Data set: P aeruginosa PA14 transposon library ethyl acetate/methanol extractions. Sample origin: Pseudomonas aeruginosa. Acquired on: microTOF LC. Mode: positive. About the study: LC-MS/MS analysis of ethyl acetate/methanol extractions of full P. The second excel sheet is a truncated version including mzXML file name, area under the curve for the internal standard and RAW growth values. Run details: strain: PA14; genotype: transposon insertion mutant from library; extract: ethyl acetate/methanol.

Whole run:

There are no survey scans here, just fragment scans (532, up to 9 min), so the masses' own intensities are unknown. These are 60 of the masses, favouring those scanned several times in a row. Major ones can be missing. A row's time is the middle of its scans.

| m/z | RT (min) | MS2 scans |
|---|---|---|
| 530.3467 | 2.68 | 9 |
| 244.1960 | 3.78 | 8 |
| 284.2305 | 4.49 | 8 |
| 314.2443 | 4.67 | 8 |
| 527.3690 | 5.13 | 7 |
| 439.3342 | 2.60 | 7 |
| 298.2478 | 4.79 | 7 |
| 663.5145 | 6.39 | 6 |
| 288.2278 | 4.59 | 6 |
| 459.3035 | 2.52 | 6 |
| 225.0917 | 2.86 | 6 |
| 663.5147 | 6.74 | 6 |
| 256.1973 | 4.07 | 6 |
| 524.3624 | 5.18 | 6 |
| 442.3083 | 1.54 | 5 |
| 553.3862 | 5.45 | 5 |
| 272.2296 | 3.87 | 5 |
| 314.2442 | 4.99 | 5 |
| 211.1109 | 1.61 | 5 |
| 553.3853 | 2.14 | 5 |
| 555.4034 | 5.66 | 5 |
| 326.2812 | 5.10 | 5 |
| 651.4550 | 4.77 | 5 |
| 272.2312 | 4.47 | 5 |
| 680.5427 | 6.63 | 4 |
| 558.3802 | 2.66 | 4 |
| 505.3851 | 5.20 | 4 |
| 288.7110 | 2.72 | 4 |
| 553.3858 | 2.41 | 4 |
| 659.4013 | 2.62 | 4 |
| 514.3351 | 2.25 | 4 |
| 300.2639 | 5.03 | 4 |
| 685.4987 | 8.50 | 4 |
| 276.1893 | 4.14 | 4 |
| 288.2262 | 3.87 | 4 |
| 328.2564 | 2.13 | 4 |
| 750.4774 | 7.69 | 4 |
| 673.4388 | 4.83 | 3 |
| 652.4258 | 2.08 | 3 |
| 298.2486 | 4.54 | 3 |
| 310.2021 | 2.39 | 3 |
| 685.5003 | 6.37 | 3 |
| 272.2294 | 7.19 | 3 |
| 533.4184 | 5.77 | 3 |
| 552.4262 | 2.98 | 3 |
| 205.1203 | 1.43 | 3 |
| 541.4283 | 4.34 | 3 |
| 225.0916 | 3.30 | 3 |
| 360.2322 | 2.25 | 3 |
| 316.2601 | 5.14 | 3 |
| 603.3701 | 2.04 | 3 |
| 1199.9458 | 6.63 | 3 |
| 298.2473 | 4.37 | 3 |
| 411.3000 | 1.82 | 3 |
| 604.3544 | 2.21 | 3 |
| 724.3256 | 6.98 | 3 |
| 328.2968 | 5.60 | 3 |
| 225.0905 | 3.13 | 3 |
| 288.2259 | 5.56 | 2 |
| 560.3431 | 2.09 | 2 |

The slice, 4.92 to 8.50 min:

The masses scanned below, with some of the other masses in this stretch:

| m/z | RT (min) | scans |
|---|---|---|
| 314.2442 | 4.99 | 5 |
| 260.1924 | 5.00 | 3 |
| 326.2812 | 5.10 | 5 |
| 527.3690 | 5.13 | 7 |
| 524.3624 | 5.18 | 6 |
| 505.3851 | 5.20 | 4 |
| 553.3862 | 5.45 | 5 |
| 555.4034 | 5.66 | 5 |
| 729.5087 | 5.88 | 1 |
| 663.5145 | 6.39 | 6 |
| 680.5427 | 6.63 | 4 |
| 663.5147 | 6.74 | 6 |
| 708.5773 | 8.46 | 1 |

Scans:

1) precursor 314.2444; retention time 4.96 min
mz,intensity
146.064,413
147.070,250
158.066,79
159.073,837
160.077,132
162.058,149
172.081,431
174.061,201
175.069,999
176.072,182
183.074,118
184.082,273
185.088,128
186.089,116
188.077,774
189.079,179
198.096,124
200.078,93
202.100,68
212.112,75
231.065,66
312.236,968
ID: Best ion formula, uncertain: C21H32NO+. Some main peaks are unassigned, so the spectrum may be mixed.

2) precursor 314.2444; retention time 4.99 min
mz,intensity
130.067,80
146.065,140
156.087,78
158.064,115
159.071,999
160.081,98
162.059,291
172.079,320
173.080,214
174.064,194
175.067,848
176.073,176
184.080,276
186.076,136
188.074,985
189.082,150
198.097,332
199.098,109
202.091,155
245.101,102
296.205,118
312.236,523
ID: Best ion formula, uncertain: C21H32NO+. Some main peaks are unassigned, so the spectrum may be mixed.

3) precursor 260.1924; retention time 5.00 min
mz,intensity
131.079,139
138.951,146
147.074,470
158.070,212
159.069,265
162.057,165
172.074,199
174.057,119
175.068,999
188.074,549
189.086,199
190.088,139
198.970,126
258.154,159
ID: Likely calcium adduct ion: CaC12H30NO2+. Estimated probability 0.53.

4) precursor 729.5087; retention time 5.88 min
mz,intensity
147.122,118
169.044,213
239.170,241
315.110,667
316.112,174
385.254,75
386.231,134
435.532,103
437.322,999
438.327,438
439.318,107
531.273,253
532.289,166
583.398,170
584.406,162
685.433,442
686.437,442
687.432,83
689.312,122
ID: Best ion formula, uncertain: C40H74O9P+.

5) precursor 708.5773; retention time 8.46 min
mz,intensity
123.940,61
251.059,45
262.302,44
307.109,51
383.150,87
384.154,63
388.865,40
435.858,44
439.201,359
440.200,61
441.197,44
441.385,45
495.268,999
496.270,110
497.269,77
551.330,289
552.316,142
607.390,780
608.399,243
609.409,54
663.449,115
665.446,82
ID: Best ion formula, uncertain: C40H79NNaO7+. This ion alone may not settle the call. Some main peaks are unassigned, so the spectrum may be mixed.

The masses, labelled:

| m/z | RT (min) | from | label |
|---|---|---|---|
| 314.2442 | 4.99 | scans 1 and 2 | tentatively C21H32NO+ (the spectrum may be mixed) |
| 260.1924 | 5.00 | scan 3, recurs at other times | probably a calcium adduct ion (perhaps background, or a peak's tail) |
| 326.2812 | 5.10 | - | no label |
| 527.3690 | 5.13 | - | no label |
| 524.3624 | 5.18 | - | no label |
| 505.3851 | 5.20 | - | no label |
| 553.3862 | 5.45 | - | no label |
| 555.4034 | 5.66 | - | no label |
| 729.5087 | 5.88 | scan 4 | tentatively C40H74O9P+ |
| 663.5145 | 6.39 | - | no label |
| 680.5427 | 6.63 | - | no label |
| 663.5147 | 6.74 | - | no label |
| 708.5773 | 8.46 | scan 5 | tentatively C40H79NNaO7+ (the spectrum may be mixed) |